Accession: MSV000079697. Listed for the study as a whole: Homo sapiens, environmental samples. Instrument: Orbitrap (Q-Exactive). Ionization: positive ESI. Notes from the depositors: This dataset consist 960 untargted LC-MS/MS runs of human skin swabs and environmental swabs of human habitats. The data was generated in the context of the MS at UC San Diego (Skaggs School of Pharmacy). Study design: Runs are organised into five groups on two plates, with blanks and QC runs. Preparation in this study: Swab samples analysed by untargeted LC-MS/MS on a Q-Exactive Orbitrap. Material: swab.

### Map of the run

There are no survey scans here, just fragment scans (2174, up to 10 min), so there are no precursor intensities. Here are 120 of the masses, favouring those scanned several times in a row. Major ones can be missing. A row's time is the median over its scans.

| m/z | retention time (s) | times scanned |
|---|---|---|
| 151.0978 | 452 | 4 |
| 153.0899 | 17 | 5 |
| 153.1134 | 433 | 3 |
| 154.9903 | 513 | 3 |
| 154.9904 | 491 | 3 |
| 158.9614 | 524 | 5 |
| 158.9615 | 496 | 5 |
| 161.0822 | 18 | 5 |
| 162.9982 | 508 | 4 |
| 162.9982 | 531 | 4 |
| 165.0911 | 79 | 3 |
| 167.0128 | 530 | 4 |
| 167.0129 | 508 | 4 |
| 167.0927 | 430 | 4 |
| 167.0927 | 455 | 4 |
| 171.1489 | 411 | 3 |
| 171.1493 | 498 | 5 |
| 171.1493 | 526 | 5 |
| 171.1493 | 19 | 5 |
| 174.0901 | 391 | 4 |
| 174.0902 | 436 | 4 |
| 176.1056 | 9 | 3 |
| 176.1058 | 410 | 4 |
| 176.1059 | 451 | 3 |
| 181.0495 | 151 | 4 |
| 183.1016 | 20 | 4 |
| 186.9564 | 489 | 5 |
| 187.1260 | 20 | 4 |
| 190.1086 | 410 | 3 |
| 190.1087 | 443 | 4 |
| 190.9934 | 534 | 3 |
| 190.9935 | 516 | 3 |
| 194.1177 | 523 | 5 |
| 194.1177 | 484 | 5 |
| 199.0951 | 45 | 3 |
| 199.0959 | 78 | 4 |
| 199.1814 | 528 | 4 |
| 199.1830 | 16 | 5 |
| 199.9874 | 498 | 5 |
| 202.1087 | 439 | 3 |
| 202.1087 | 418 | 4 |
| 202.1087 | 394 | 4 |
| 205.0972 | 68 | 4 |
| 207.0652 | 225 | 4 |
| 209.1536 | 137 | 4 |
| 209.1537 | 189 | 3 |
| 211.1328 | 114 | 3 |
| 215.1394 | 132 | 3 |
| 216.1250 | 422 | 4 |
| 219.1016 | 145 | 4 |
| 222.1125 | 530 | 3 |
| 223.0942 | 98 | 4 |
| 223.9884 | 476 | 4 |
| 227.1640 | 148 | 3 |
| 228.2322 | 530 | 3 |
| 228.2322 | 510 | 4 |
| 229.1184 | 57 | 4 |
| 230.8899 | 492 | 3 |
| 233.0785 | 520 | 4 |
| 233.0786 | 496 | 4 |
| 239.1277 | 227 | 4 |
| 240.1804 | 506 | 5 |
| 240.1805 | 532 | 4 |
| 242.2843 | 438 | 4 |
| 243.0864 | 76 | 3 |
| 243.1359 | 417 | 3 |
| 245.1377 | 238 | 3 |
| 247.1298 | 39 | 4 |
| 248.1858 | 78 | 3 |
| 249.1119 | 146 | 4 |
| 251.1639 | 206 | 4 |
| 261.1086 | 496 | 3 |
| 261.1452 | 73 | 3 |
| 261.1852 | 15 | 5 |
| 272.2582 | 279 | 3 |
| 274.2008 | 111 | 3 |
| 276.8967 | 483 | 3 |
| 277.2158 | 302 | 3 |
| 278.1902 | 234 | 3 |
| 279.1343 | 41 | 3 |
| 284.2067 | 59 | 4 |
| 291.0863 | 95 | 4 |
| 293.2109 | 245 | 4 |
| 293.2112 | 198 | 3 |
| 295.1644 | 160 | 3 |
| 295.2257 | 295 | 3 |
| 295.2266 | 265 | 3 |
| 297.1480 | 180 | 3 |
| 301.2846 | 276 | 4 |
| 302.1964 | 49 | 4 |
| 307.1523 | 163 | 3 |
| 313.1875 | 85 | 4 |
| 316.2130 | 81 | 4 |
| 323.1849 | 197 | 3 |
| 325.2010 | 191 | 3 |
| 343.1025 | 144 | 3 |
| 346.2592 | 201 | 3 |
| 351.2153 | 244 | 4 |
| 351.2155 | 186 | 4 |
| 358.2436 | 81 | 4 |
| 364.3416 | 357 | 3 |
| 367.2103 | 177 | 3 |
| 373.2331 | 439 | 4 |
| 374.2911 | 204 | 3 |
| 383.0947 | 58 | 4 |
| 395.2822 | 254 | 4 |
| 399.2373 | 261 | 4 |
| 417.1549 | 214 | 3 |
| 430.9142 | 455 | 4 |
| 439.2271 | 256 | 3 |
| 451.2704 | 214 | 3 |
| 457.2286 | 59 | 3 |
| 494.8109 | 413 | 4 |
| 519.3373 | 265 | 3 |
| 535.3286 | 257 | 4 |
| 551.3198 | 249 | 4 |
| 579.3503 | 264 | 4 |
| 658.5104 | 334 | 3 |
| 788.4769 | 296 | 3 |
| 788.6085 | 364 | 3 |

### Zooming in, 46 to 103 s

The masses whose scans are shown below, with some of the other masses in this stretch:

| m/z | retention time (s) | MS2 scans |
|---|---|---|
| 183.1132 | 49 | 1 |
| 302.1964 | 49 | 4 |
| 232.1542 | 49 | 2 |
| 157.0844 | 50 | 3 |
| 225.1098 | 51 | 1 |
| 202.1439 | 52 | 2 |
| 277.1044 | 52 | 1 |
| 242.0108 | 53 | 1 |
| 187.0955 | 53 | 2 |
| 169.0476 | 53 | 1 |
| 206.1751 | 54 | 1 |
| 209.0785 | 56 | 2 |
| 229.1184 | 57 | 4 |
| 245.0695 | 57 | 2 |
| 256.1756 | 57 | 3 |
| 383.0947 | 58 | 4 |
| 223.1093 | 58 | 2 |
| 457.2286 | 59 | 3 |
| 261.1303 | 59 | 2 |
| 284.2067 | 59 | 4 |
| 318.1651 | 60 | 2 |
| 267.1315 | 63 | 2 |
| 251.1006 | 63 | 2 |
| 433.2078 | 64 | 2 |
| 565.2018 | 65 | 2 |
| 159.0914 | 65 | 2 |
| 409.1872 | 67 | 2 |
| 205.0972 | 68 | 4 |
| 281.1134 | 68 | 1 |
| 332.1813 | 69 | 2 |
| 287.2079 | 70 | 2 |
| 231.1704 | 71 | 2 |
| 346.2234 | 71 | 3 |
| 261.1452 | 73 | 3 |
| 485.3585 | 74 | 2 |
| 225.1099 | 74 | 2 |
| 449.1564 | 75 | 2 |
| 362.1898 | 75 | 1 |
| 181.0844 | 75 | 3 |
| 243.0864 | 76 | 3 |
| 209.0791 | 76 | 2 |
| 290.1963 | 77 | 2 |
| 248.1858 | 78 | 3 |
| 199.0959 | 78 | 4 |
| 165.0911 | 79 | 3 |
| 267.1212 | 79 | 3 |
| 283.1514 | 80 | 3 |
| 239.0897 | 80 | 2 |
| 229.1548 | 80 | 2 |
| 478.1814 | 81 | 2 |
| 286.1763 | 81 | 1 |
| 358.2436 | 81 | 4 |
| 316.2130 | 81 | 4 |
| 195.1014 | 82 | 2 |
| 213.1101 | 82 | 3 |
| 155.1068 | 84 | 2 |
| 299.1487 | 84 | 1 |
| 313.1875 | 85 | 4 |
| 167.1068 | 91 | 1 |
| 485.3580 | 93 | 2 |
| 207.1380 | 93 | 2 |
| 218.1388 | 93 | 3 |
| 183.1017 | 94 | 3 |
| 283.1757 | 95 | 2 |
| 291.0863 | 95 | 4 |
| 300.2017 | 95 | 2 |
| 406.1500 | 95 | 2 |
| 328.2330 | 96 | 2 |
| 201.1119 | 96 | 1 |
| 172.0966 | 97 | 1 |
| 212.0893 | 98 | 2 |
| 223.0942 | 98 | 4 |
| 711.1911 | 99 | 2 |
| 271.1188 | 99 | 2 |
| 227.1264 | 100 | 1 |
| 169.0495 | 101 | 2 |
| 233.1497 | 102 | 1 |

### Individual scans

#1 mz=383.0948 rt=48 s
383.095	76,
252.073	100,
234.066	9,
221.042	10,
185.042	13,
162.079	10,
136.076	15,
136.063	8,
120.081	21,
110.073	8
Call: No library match. No confident formula. Mass differences fit C6H10O5 to 221.042. Low-mass fragments fit 136.076 C8H10NO+, 120.081 C8H10N+. Commonly read as 136.076 (tyrosine immonium), 120.081 (phenylalanine immonium), though other structures fit.

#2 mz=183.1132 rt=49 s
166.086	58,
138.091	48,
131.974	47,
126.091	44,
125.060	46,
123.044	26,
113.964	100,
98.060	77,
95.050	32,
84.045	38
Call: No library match. No confident formula. Mass differences fit NH3 to 166.086, CH3NO to 138.091. Low-mass fragments fit 138.091 C8H12NO+, 126.091 C7H12NO+, 125.060 C7H9O2+, 123.044 C7H7O2+, 98.060 C5H8NO+, 95.050 C6H7O+, 84.045 C4H6NO+. Commonly read as 84.045 (glutamate or glutamine fragment), though other structures fit.

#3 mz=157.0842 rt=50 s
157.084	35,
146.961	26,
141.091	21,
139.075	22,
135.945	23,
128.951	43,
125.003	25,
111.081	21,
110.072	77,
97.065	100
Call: Best ion formula, uncertain: C6H14NaO3+. This spectrum alone may not be enough to confirm it.

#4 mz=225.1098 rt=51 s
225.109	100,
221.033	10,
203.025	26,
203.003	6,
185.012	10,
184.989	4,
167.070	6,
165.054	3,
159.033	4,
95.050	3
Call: Best ion formula, uncertain: C10H18NaO4+. A better scan would help confirm this.

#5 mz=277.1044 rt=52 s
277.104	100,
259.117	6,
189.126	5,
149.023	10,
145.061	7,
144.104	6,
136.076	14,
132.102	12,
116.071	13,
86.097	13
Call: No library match. No confident formula. Low-mass fragments fit 145.061 C5H9N2O3+, 136.076 C8H10NO+, 132.102 C6H14NO2+, 116.071 C5H10NO2+, 86.097 C5H12N+. Commonly read as 136.076 (tyrosine immonium), 86.097 (leucine or isoleucine immonium), though other structures fit.

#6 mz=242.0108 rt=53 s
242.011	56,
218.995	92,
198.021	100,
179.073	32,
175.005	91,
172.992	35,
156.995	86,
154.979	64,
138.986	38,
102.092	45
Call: Reads as iron adduct ion (FeC8H12NO4+). Confidence 0.91.

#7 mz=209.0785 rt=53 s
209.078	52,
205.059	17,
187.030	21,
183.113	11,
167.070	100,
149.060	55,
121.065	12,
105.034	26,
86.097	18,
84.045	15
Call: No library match. No confident formula. Low-mass fragments fit 84.045 C4H6NO+.

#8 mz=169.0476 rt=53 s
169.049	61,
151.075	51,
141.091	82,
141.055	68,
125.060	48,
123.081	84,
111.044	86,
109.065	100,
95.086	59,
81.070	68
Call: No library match. No confident formula. Low-mass fragments fit 141.055 C7H9O3+.

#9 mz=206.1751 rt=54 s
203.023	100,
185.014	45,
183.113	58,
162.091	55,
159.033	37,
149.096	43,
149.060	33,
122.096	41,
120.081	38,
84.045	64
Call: Best ion formula, uncertain: C10H24NO3+. A better scan would help confirm this. Much of the strong signal is not assigned to this ion.

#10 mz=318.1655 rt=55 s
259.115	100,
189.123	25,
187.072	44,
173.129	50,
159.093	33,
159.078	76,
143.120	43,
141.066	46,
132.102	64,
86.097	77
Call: Ion C13H24N3O6+, likely [M+H]+ of C13H23N3O6; structure open. Confidence 0.93.
Assigned peaks: m/z 189.123 C8H17N2O3+ | m/z 187.072 C7H11N2O4+ | m/z 173.129 C8H17N2O2+ | m/z 159.078 C9H9N3+• | m/z 141.066 C6H9N2O2+ | m/z 132.102 C6H14NO2+ | m/z 86.097 C5H12N+

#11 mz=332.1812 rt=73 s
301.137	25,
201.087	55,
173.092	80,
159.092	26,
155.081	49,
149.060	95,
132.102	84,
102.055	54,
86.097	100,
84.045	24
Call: Ion C14H26N3O6+, likely [M+H]+ of C14H25N3O6; structure open. Confidence 0.96.
Assigned peaks: m/z 201.087 C8H13N2O4+ | m/z 173.092 C7H13N2O3+ | m/z 159.092 C10H11N2+ | m/z 155.081 C7H11N2O2+ | m/z 149.060 C9H9O2+ | m/z 132.102 C6H14NO2+ | m/z 102.055 C4H8NO2+ | m/z 86.097 C5H12N+ | m/z 84.045 C4H6NO+

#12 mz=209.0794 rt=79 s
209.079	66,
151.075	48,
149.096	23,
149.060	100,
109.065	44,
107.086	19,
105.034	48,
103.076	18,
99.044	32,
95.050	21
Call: Best ion formula, uncertain: C9H14NaO4+. This ion alone may not settle the call. Confidence 0.63.
Assigned peaks: m/z 209.079 precursor | m/z 151.075 C9H11O2+ | m/z 149.060 C9H9O2+ | m/z 109.065 C7H9O+ | m/z 107.086 C8H11+ | m/z 105.034 C7H5O+ | m/z 103.076 C5H11O2+ | m/z 99.044 C5H7O2+ | m/z 95.050 C6H7O+

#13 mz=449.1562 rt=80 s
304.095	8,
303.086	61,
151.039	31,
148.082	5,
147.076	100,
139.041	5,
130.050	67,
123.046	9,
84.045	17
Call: Ion C21H25N2O9+, likely [M+H]+ of C21H24N2O9; structure open. Confidence 0.88.
Assigned peaks: m/z 303.086 C16H15O6+ | m/z 151.039 C8H7O3+ | m/z 147.076 C5H11N2O3+ | m/z 130.050 C5H8NO3+ | m/z 84.045 C4H6NO+
Ranked candidates for C21H24N2O9 [M+H]+: 15% NC(=O)CCC(NCc1c(O)cc(O)c2c1OC(c1ccc(O)c(O)c1)C(O)C2)C(=O)O (in silico) | 85% not listed

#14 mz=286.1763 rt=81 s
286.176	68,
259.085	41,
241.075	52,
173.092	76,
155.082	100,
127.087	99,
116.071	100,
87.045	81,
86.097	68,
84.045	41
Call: Ion C13H24N3O4+, likely [M+H]+ of C13H23N3O4; structure open. Confidence 0.93.
Assigned peaks: m/z 286.176 precursor | m/z 173.092 C7H13N2O3+ | m/z 155.082 C7H11N2O2+ | m/z 127.087 C6H11N2O+ | m/z 116.071 C5H10NO2+ | m/z 87.045 C4H7O2+ | m/z 86.097 C5H12N+ | m/z 84.045 C4H6NO+

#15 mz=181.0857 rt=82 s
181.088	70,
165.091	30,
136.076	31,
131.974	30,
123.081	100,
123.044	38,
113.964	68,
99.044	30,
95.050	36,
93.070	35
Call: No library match. No confident formula. Low-mass fragments fit 123.044 C7H7O2+, 99.044 C5H7O2+, 95.050 C6H7O+, 93.070 C7H9+.

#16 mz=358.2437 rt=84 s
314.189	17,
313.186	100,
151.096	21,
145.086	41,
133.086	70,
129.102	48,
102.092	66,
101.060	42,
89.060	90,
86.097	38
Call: Best ion formula, uncertain: C15H36NO8+. A better scan would help confirm this. Confidence 0.66.
Assigned peaks: m/z 313.186 C13H29O8+ (loss of C2H7N) | m/z 151.096 C6H15O4+ | m/z 145.086 C7H13O3+ | m/z 133.086 C6H13O3+ | m/z 101.060 C5H9O2+ | m/z 89.060 C4H9O2+

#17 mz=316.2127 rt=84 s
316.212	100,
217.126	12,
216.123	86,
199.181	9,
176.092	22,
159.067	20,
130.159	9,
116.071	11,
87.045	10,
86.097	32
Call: Ion C16H30NO5+, likely [M+H]+ of C16H29NO5; structure open. Confidence 0.75.
Assigned peaks: m/z 316.212 precursor | m/z 216.123 C10H18NO4+ | m/z 176.092 C7H14NO4+ | m/z 130.159 C8H20N+ | m/z 116.071 C5H10NO2+ | m/z 87.045 C4H7O2+ | m/z 86.097 C5H12N+

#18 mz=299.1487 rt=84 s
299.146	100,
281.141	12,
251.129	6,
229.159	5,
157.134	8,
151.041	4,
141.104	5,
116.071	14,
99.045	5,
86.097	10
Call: Best ion formula, uncertain: C14H20N4NaO2+. This ion alone may not settle the call.

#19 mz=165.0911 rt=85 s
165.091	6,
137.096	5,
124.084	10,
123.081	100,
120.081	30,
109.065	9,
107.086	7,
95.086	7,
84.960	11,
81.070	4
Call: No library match. No confident formula. Low-mass fragments fit 137.096 C9H13O+, 120.081 C8H10N+, 109.065 C7H9O+, 107.086 C8H11+, 95.086 C7H11+. Commonly read as 120.081 (phenylalanine immonium), though other structures fit.

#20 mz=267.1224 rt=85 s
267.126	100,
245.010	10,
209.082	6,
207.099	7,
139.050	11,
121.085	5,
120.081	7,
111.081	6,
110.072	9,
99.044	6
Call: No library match. No confident formula. Low-mass fragments fit 120.081 C8H10N+, 111.081 C7H11O+, 99.044 C5H7O2+. Commonly read as 120.081 (phenylalanine immonium), though other structures fit.

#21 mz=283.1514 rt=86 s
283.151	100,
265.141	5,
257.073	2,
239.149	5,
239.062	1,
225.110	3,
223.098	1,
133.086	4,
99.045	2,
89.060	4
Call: Best ion formula, uncertain: C13H24NaO5+. A better scan would help confirm this.

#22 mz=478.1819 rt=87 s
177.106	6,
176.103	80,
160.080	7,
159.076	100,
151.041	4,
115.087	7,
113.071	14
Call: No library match. No confident formula. Low-mass fragments fit 159.076 C6H11N2O3+, 115.087 C5H11N2O+, 113.071 C5H9N2O+.

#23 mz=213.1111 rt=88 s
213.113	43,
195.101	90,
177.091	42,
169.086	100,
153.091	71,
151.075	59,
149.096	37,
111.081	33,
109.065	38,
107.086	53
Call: Best ion formula, uncertain: C11H17O4+. A better scan would help confirm this. Confidence 0.77.
Assigned peaks: m/z 213.113 precursor | m/z 195.101 C11H15O3+ (loss of H2O) | m/z 177.091 C11H13O2+ (loss of 2 H2O) | m/z 169.086 C9H13O3+ (loss of C2H4O) | m/z 153.091 C9H13O2+ (loss of C2H4O2) | m/z 151.075 C9H11O2+ (loss of C2H6O2) | m/z 149.096 C10H13O+ (loss of CH2O2 + H2O) | m/z 111.081 C7H11O+ | m/z 109.065 C7H9O+ | m/z 107.086 C8H11+

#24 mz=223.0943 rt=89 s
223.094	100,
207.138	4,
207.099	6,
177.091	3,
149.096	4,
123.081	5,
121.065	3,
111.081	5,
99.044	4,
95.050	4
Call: Best ion formula, uncertain: C10H16NaO4+. Confidence 0.69.
Assigned peaks: m/z 223.094 precursor | m/z 149.096 C10H13O+ | m/z 121.065 C8H9O+ | m/z 111.081 C7H11O+ | m/z 99.044 C5H7O2+ | m/z 95.050 C6H7O+

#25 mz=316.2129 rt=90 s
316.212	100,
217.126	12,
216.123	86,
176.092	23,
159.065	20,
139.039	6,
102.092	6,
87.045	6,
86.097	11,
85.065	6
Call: Tentatively COC(=O)CCC(=O)OCCN1C(C)(C)CC(O)CC1(C)C (C16H29NO5, [M+H]+). Confidence 0.62.
Assigned peaks: m/z 316.212 precursor | m/z 216.123 C10H18NO4+ | m/z 176.092 C7H14NO4+ | m/z 159.065 C7H11O4+ | m/z 139.039 C7H7O3+ | m/z 102.092 C5H12NO+ | m/z 87.045 C4H7O2+ | m/z 86.097 C5H12N+ | m/z 85.065 C5H9O+
Ranked candidates for C16H29NO5 [M+H]+: 62% COC(=O)CCC(=O)OCCN1C(C)(C)CC(O)CC1(C)C | 6% C=C(CC(=O)OC)OOCCN1C(C)(C)CC(O)CC1(C)C | 3% COC(=O)CCC(=O)OCCN1C(C)(C)CCC(O)C1(C)C | 29% not listed

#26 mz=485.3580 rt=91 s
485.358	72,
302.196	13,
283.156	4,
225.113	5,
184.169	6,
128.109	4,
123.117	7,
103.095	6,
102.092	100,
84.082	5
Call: [M+H]+ of C26H48N2O6, probably CC1(C)CC(OC(=O)CCC(=O)OC2CC(C)(C)N(CCO)C(C)(C)C2)CC(C)(C)N1CCO. Confidence 0.72.
Assigned peaks: m/z 485.358 precursor | m/z 302.196 C15H28NO5+ (piece *OC(=O)CCC(=O)OC1CC(C)(C)N(CCO)C(C)(C)C1) | m/z 225.113 C12H17O4+ | m/z 184.169 C11H22NO+ (piece *C1CC(C)(C)N(CCO)C(C)(C)C1) | m/z 123.117 C9H15+ | m/z 102.092 C5H12NO+
Ranked candidates for C26H48N2O6 [M+H]+: 72% CC1(C)CC(OC(=O)CCC(=O)OC2CC(C)(C)N(CCO)C(C)(C)C2)CC(C)(C)N1CCO | 4% CCON1C(C)(C)CC(OC(=O)CCC(=O)OC2CC(C)(C)N(OCC)C(C)(C)C2)CC1(C)C | 24% not listed

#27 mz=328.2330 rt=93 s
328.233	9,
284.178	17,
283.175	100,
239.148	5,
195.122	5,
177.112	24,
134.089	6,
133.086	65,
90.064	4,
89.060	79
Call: Tentatively CCOCCOCCOCCOCCOCCOCCO (C14H30O7, [M+NH4]+). Confidence 0.62.
Assigned peaks: m/z 328.233 precursor | m/z 283.175 C12H27O7+ (loss of C2H7N) | m/z 239.148 C10H23O6+ (loss of C4H11NO) | m/z 195.122 C8H19O5+ | m/z 177.112 C8H17O4+ | m/z 133.086 C6H13O3+ | m/z 89.060 C4H9O2+
Ranked candidates for C14H30O7 [M+NH4]+: 62% CCOCCOCCOCCOCCOCCOCCO | 38% not listed

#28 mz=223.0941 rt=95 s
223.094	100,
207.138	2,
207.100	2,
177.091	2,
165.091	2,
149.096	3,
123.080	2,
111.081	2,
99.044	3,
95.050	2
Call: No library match. No confident formula. Low-mass fragments fit 111.081 C7H11O+, 99.044 C5H7O2+, 95.050 C6H7O+.

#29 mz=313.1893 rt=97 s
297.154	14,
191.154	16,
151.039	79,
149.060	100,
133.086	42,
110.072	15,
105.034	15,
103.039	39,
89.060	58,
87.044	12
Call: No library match. No confident formula. Low-mass fragments fit 133.086 C6H13O3+, 103.039 C4H7O3+, 89.060 C4H9O2+, 87.044 C4H7O2+. Commonly read as 133.086 (polyethylene glycol unit), 89.060 (polyethylene glycol unit), though other structures fit.

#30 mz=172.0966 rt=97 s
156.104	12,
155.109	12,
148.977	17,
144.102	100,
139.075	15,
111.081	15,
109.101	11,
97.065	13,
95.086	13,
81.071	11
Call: Composition C8H14NO3+; not identified further. Confidence 0.99.
Assigned peaks: m/z 144.102 C7H14NO2+ (loss of CO) | m/z 111.081 C7H11O+ (loss of CH3NO2) | m/z 97.065 C6H9O+ (loss of C2H5NO2) | m/z 95.086 C7H11+ (loss of CH3NO3) | m/z 81.071 C6H9+ (loss of C2H5NO3)

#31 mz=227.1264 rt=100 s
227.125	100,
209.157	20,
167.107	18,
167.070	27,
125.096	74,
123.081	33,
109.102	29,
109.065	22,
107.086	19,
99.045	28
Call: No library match. No confident formula. Mass differences fit C2H4O2 to 167.107. Low-mass fragments fit 125.096 C8H13O+, 109.102 C8H13+, 109.065 C7H9O+, 107.086 C8H11+, 99.045 C5H7O2+.

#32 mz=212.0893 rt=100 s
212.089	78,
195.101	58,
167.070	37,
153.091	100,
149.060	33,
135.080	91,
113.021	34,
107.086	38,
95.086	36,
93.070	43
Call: Best ion formula, uncertain: C8H15NNaO4+. Confidence 0.56.
Assigned peaks: m/z 212.089 precursor | m/z 113.021 C3H6NaO3+ (loss of C5H9NO) | m/z 107.086 C8H11+ | m/z 95.086 C7H11+ | m/z 93.070 C7H9+
Ranked candidates for C8H15NO4 [M+Na]+: 17% N-Lactoyl-valine (N-Lac-Val), CC(O)C(=O)NC(C(=O)O)C(C)C | 83% not listed

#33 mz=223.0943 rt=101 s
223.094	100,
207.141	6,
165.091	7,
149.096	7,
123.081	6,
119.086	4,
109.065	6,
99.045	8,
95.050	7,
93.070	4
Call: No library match. No confident formula. Low-mass fragments fit 109.065 C7H9O+, 99.045 C5H7O2+, 95.050 C6H7O+, 93.070 C7H9+.

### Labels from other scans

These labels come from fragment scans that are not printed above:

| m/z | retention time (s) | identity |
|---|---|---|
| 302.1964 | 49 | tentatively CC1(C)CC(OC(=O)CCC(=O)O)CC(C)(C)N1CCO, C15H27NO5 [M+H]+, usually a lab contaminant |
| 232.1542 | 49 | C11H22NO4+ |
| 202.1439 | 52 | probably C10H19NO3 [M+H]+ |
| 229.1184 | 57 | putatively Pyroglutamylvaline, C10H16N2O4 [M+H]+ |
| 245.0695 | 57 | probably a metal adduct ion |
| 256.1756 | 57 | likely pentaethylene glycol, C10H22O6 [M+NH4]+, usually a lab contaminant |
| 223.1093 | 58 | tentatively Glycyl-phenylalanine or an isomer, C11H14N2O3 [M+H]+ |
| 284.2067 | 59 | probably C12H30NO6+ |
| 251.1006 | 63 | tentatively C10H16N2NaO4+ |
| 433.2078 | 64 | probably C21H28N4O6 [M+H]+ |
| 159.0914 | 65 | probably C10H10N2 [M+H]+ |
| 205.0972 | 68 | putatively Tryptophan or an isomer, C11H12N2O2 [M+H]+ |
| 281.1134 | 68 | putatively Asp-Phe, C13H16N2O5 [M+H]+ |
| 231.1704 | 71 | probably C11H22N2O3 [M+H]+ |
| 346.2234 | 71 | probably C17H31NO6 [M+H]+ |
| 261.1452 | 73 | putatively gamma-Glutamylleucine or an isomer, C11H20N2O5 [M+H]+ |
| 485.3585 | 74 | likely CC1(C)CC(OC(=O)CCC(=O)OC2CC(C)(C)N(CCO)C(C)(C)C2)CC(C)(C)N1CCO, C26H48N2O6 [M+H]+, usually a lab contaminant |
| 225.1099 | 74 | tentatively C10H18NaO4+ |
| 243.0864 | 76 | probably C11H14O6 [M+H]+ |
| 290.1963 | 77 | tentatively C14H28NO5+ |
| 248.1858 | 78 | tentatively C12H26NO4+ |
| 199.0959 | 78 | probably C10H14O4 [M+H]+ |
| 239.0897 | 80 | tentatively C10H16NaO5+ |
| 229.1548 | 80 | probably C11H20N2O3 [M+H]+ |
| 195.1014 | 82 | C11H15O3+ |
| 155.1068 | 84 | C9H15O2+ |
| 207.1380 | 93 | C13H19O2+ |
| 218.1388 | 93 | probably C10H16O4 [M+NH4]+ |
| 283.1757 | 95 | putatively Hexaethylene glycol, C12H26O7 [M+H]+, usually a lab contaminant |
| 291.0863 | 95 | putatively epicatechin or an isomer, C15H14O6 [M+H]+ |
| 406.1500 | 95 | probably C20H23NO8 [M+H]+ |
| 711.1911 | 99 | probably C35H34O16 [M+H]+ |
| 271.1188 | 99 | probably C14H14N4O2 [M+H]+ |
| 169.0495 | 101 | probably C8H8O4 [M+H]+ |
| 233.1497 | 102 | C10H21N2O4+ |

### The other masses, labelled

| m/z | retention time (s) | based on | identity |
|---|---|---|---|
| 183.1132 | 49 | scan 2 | unknown |
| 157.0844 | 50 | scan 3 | tentatively C6H14NaO3+ |
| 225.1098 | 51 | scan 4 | tentatively C10H18NaO4+ |
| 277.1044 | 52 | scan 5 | unknown |
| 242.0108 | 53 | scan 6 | probably an iron adduct ion |
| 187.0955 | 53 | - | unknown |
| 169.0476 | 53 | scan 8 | unknown |
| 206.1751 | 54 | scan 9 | tentatively C10H24NO3+ (the spectrum may be mixed) |
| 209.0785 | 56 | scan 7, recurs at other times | unknown (perhaps background, or a peak's tail) |
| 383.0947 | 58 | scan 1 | unknown |
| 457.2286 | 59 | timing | probably [2M+H]+ of the molecule that gives 229.1184 (putatively Pyroglutamylvaline) |
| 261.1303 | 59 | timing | probably [M+Na]+ of the molecule that gives 256.1756 (likely pentaethylene glycol), usually a lab contaminant |
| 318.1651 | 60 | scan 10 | probably C13H23N3O6 [M+H]+ |
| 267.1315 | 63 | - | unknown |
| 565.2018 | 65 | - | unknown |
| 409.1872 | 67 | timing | probably [2M+H]+ of the molecule that gives 205.0972 (putatively Tryptophan or an isomer) |
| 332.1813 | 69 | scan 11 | probably C14H25N3O6 [M+H]+ |
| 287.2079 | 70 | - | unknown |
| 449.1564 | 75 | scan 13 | probably C21H24N2O9 [M+H]+ |
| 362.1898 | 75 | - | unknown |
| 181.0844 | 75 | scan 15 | unknown |
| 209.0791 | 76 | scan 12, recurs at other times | tentatively C9H14NaO4+ (perhaps background, or a peak's tail) |
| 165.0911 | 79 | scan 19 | unknown |
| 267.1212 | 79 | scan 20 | unknown |
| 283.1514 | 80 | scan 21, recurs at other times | tentatively C13H24NaO5+ (perhaps background, or a peak's tail) |
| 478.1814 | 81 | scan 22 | unknown |
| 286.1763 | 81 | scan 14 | probably C13H23N3O4 [M+H]+ |
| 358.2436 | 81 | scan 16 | tentatively C15H36NO8+ |
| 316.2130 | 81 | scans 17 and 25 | tentatively COC(=O)CCC(=O)OCCN1C(C)(C)CC(O)CC1(C)C, C16H29NO5 [M+H]+, usually a lab contaminant |
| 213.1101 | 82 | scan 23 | tentatively C11H17O4+ |
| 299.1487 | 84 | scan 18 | tentatively C14H20N4NaO2+ |
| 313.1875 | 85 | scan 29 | unknown |
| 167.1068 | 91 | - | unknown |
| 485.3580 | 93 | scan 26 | likely CC1(C)CC(OC(=O)CCC(=O)OC2CC(C)(C)N(CCO)C(C)(C)C2)CC(C)(C)N1CCO, C26H48N2O6 [M+H]+, usually a lab contaminant |
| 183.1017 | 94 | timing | probably [M+H-H2O]+ of the molecule that gives 218.1388 (C10H16O4) |
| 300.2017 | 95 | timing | probably [M+NH4]+ of the molecule that gives 283.1757 (putatively Hexaethylene glycol), usually a lab contaminant |
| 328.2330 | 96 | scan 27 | tentatively CCOCCOCCOCCOCCOCCOCCO, C14H30O7 [M+NH4]+, usually a lab contaminant |
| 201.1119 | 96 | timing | probably [M+H]+ of the molecule that gives 218.1388 (C10H16O4) |
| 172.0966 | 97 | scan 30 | C8H14NO3+ |
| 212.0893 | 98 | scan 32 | tentatively C8H15NNaO4+ |
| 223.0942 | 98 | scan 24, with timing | probably [M+Na]+ of the molecule that gives 218.1388 (C10H16O4) |
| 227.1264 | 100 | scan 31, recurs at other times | unknown (perhaps background, or a peak's tail) |

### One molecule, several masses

- At 57 s, 2 masses probably come from one molecule, putatively Pyroglutamylvaline (C10H16N2O4): 229.1184 [M+H]+ and 457.2286 [2M+H]+.
- At 57 s, 2 masses probably come from one molecule, likely pentaethylene glycol (C10H22O6), usually a lab contaminant: 256.1756 [M+NH4]+ and 261.1303 [M+Na]+.
- At 68 s, 2 masses probably come from one molecule, putatively Tryptophan or an isomer (C11H12N2O2): 205.0972 [M+H]+ and 409.1872 [2M+H]+.
- At 93 s, 4 masses probably come from one molecule, C10H16O4: 218.1388 [M+NH4]+, 201.1119 [M+H]+, 223.0942 [M+Na]+ and 183.1017 [M+H-H2O]+.
- At 95 s, 2 masses probably come from one molecule, putatively Hexaethylene glycol (C12H26O7), usually a lab contaminant: 283.1757 [M+H]+ and 300.2017 [M+NH4]+.